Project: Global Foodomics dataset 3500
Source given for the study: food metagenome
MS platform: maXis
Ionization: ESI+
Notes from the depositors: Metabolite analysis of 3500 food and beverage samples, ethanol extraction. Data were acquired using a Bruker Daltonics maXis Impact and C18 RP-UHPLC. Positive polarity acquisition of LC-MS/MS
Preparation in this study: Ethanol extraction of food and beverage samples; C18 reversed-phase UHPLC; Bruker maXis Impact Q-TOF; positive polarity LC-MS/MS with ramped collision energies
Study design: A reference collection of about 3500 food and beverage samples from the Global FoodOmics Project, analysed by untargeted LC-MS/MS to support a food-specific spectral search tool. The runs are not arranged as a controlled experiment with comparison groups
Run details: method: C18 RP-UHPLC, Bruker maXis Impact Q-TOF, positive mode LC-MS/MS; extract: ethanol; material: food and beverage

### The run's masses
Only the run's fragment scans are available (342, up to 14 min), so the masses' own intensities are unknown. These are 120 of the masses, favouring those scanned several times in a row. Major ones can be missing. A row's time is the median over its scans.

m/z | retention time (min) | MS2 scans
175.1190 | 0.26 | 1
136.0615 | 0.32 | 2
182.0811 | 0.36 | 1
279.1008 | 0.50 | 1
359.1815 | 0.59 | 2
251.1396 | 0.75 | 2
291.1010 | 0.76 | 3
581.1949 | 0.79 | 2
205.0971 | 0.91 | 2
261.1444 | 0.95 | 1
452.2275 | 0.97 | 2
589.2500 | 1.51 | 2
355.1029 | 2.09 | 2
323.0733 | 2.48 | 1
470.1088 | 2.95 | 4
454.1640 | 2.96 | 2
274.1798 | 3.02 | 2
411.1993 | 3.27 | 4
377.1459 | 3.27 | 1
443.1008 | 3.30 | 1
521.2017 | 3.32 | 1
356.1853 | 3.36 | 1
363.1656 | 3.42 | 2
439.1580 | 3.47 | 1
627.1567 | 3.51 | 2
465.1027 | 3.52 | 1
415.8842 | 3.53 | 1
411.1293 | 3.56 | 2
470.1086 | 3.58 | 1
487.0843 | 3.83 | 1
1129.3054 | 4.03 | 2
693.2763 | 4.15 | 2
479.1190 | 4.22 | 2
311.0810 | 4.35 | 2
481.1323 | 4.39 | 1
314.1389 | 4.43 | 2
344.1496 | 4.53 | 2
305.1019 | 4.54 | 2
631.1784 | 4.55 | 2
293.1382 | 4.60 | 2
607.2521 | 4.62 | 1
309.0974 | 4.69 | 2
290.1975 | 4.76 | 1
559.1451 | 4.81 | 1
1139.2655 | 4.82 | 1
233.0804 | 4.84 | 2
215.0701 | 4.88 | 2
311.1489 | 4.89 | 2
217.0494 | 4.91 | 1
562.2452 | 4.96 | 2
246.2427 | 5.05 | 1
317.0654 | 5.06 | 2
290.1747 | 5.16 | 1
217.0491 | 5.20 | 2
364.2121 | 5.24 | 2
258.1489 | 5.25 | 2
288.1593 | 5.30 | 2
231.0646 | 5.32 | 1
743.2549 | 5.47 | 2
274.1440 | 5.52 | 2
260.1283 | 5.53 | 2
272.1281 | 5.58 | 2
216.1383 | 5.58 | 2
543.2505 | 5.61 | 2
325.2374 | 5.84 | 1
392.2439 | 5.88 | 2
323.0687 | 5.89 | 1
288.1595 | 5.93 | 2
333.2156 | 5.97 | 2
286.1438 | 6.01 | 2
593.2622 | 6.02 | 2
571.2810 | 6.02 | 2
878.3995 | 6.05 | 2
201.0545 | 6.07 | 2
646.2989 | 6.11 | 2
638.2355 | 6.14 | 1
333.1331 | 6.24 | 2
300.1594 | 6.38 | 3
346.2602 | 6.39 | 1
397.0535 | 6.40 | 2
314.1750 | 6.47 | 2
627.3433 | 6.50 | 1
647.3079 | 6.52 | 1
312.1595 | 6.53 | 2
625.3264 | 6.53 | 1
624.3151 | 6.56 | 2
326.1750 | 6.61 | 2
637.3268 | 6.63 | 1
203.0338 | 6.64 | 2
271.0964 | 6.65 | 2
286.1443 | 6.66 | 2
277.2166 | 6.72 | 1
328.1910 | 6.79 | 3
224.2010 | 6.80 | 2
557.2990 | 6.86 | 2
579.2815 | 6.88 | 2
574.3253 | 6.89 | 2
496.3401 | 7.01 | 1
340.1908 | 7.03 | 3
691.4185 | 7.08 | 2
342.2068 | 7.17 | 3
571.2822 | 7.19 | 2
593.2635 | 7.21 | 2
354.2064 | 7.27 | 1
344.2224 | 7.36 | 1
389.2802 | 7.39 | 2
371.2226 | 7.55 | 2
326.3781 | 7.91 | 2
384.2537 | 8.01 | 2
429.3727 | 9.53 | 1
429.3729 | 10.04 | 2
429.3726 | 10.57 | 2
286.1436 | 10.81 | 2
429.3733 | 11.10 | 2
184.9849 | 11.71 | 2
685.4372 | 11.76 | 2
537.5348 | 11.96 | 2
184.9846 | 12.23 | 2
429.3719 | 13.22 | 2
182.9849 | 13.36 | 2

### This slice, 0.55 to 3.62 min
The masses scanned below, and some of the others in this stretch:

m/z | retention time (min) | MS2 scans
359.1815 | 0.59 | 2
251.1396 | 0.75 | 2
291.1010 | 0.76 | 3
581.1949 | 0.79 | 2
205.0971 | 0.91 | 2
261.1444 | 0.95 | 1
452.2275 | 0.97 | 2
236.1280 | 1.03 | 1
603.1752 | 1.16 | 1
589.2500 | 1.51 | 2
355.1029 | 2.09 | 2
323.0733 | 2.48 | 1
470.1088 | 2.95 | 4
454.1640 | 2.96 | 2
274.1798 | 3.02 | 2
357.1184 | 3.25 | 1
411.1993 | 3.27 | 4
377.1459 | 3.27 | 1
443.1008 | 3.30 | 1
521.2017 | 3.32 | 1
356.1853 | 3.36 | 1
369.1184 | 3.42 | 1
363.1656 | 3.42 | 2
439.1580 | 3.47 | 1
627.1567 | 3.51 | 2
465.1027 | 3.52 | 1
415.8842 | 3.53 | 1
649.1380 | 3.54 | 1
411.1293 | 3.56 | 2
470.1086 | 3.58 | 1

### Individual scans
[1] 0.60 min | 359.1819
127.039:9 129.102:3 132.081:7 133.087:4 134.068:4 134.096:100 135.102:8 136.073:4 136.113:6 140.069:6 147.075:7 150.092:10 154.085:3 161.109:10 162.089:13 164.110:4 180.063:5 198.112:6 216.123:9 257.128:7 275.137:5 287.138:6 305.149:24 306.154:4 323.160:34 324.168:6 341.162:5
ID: C16H27N2O7+; most likely C16H26N2O7 as [M+H]+. No structure assigned. Confidence 0.80.
Chance of each structure for C16H26N2O7 [M+H]+:
- O=Cc1ccc(CO)n1CCCCNCC(=O)C(O)C(O)C(O)CO (in silico), p=15%
- something else, p=85%
Assigned peaks:
- m/z 127.039 C6H7O3+
- m/z 132.081 C9H10N+
- m/z 134.096 C9H12N+
- m/z 136.113 C9H14N+
- m/z 198.112 C10H16NO3+ loss of C6H11NO4
- m/z 216.123 C10H18NO4+ loss of C6H9NO3
- m/z 257.128 C15H17N2O2+
- m/z 287.138 C16H19N2O3+
- m/z 305.149 C16H21N2O4+ loss of 3 H2O
- m/z 323.160 C16H23N2O5+ loss of 2 H2O

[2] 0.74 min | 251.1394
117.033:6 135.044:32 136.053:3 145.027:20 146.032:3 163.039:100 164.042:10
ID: Likely Caffeoyl putrescin, NCCCCNC(=O)C=Cc1ccc(O)c(O)c1 (C13H18N2O3, [M+H]+). Confidence 0.88.
Chance of each structure for C13H18N2O3 [M+H]+:
- Caffeoyl putrescin, NCCCCNC(=O)C=Cc1ccc(O)c(O)c1, p=88%
- something else, p=12%
Assigned peaks:
- m/z 117.033 C8H5O+ loss of C5H14N2O2
- m/z 135.044 C8H7O2+ (*C=Cc1ccc(O)c(O)c1)
- m/z 163.039 C9H7O3+ caffeoyl acylium

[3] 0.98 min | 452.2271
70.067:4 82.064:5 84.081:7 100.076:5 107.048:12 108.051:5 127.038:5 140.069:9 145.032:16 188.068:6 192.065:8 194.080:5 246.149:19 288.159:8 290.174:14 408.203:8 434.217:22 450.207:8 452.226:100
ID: Precursor loses H2O to 434.217, C6H10O5 to 290.174. By mass alone: 100.076 C5H10NO+.

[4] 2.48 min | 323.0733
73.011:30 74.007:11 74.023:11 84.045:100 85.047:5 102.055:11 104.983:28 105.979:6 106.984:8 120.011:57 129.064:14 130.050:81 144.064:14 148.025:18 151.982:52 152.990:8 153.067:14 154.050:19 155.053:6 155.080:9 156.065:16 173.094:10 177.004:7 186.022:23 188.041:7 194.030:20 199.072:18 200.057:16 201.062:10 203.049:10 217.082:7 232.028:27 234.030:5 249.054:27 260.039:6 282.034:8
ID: Tentatively gamma-glutamyl-S-allylmercaptocysteine, C=CCSSCC(NC(=O)CCC(N)C(=O)O)C(=O)O (C11H18N2O5S2, [M+H]+). Confidence 0.68. Class: Carboxylic acids and derivatives.
Chance of each structure for C11H18N2O5S2 [M+H]+:
- gamma-glutamyl-S-allylmercaptocysteine, C=CCSSCC(NC(=O)CCC(N)C(=O)O)C(=O)O, p=68%
- something else, p=32%
Assigned peaks:
- m/z 73.011 C3H5S+
- m/z 74.023 C2H4NO2+
- m/z 84.045 C4H6NO+
- m/z 102.055 C4H8NO2+
- m/z 104.983 C3H5S2+
- m/z 120.011 C3H6NO2S+
- m/z 130.050 C5H8NO3+ loss of C6H11NO2S2
- m/z 148.025 C5H10NS2+ loss of C6H9NO5
- m/z 154.050 C7H8NO3+ loss of C4H11NO2S2
- m/z 156.065 C7H10NO3+ loss of C4H9NO2S2
- m/z 177.004 C6H9O2S2+ loss of C5H10N2O3
- m/z 186.022 C7H8NO3S+ loss of C4H11NO2S
- m/z 194.030 C6H12NO2S2+ loss of C5H7NO3
- m/z 199.072 C8H11N2O4+ loss of C3H8OS2
- m/z 201.062 C8H11NO5+•
- m/z 203.049 C7H11N2O3S+ loss of C4H8O2S
- m/z 249.054 C8H13N2O5S+ loss of C3H6S

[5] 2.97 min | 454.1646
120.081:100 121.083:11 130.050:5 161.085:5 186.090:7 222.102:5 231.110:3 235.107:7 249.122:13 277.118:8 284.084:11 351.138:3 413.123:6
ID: C20H28N3O7S+; most likely C20H27N3O7S as [M+H]+. No structure assigned. Confidence 0.82. Class: Carboxylic acids and derivatives.
Chance of each structure for C20H27N3O7S [M+H]+:
- C=CC[S+]([O-])CC(NC(=O)C(Cc1ccccc1)NC(=O)CCC(N)C(=O)O)C(=O)O (in silico), p=16%
- something else, p=84%
Assigned peaks:
- m/z 120.081 C8H10N+
- m/z 130.050 C5H8NO3+
- m/z 186.090 C12H12NO+
- m/z 222.102 C14H12N3+
- m/z 235.107 C12H15N2O3+
- m/z 277.118 C14H17N2O4+ loss of C6H11NO3S

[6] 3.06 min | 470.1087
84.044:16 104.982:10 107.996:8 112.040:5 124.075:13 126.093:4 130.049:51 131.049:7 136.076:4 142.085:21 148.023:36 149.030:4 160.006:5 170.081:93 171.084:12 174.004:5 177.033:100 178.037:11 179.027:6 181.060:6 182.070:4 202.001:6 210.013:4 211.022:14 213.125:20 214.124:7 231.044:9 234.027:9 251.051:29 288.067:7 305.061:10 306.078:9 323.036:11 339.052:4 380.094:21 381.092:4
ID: By mass alone: 170.081 C8H12NO3+, 130.049 C5H8NO3+, 124.075 C7H10NO+, 84.044 C4H6NO+. Commonly read as 84.044 (glutamate or glutamine fragment), though other structures fit.

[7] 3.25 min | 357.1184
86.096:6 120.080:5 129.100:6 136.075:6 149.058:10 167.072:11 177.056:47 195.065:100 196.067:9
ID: Precursor loses C6H10O5 to 195.065. By mass alone: 86.096 C5H12N+.

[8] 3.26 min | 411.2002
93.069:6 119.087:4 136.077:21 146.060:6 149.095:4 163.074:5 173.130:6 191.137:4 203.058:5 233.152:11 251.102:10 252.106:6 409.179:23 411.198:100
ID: Best ion formula, uncertain: C19H32NaO8+. A better scan would help confirm this.

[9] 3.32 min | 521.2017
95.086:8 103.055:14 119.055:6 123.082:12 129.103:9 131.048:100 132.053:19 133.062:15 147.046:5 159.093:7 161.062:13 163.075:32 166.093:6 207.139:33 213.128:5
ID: The ion is C26H33O11+. A better scan would help confirm this. Confidence 0.98.
Assigned peaks:
- m/z 95.086 C7H11+
- m/z 131.048 C9H7O+
- m/z 163.075 C10H11O2+

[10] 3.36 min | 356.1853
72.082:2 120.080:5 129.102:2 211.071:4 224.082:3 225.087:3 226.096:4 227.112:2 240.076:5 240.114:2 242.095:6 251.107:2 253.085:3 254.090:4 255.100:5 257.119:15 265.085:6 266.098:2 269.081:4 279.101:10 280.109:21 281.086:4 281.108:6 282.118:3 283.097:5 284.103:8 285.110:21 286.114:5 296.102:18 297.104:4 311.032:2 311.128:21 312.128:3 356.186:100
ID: Best ion formula, uncertain: C21H26NO4+. A better scan would help confirm this.

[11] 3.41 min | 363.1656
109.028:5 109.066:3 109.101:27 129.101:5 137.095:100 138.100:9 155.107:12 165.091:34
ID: By mass alone: 165.091 C10H13O2+, 155.107 C9H15O2+, 109.101 C8H13+, 109.028 C6H5O2+.

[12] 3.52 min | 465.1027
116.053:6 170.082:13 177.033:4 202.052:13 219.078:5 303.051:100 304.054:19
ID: The ion is C21H21O12+. A better scan would help confirm this.

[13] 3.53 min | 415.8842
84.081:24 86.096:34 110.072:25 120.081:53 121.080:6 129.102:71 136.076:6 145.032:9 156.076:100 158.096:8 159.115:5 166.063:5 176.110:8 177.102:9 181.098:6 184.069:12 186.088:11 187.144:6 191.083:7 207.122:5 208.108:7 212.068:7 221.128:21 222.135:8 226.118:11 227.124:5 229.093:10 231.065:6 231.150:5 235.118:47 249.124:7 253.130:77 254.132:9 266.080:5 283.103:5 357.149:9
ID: By mass alone: 158.096 C11H12N+, 136.076 C8H10NO+, 129.102 C6H13N2O+, 120.081 C8H10N+, 86.096 C5H12N+, 84.081 C5H10N+. Commonly read as 120.081 (phenylalanine immonium), 86.096 (leucine or isoleucine immonium), 84.081 (lysine or pipecolate immonium), though other structures fit.

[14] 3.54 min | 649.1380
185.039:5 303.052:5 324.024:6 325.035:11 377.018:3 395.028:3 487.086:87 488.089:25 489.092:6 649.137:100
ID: Tentatively q-Gal-glu, O=c1c(OC2OC(CO)C(O)C(O)C2O)c(-c2ccc(O)c(O)c2)oc2cc(OC3OC(CO)C(O)C(O)C3O)cc(O)c12 or a related isomer (C27H30O17, [M+Na]+). Confidence 0.52. Class: Flavonoids.

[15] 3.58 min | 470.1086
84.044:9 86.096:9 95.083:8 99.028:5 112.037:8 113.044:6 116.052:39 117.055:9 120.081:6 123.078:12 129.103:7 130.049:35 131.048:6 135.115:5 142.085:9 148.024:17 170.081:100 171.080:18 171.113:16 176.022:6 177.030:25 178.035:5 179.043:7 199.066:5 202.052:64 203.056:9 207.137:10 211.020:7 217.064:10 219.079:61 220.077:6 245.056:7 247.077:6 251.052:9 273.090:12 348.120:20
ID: By mass alone: 171.113 C8H15N2O2+, 170.081 C8H12NO3+, 120.081 C8H10N+, 86.096 C5H12N+, 84.044 C4H6NO+.

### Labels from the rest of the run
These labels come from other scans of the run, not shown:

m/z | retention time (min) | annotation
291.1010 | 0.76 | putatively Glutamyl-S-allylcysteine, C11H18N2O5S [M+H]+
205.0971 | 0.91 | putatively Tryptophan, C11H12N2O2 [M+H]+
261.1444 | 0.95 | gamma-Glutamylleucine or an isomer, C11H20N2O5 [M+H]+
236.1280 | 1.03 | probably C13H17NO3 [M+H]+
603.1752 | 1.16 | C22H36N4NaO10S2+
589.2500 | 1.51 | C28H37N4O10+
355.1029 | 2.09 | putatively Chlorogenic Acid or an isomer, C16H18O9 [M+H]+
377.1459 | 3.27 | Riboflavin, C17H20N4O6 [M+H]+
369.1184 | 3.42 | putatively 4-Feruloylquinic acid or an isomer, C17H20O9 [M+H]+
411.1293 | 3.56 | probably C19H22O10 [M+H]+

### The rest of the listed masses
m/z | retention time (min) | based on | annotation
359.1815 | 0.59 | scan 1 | probably C16H26N2O7 [M+H]+
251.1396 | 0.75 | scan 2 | likely Caffeoyl putrescin, C13H18N2O3 [M+H]+
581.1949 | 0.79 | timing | probably [2M+H]+ of the molecule that gives 291.1010 (putatively Glutamyl-S-allylcysteine)
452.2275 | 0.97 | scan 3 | unknown
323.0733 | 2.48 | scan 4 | tentatively gamma-glutamyl-S-allylmercaptocysteine, C11H18N2O5S2 [M+H]+
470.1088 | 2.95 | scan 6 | unknown
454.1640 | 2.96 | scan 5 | probably C20H27N3O7S [M+H]+
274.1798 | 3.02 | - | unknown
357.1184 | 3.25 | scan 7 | unknown
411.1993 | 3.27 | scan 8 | tentatively C19H32NaO8+
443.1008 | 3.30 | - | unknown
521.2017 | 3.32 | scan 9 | probably C26H33O11+
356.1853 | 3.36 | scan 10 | tentatively C21H26NO4+
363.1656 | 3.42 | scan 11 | unknown
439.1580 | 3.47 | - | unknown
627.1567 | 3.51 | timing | probably [M+H]+ of the molecule that gives 649.1380 (tentatively q-Gal-glu or an isomer)
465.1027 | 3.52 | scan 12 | probably C21H21O12+
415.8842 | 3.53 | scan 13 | unknown
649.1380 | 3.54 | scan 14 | tentatively q-Gal-glu or an isomer, C27H30O17 [M+Na]+
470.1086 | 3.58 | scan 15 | unknown

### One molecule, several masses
- At 0.76 min, 2 masses probably come from one molecule, putatively Glutamyl-S-allylcysteine (C11H18N2O5S): 291.1010 [M+H]+ and 581.1949 [2M+H]+.
- At 3.54 min, 2 masses probably come from one molecule, tentatively q-Gal-glu or an isomer (C27H30O17): 649.1380 [M+Na]+ and 627.1567 [M+H]+.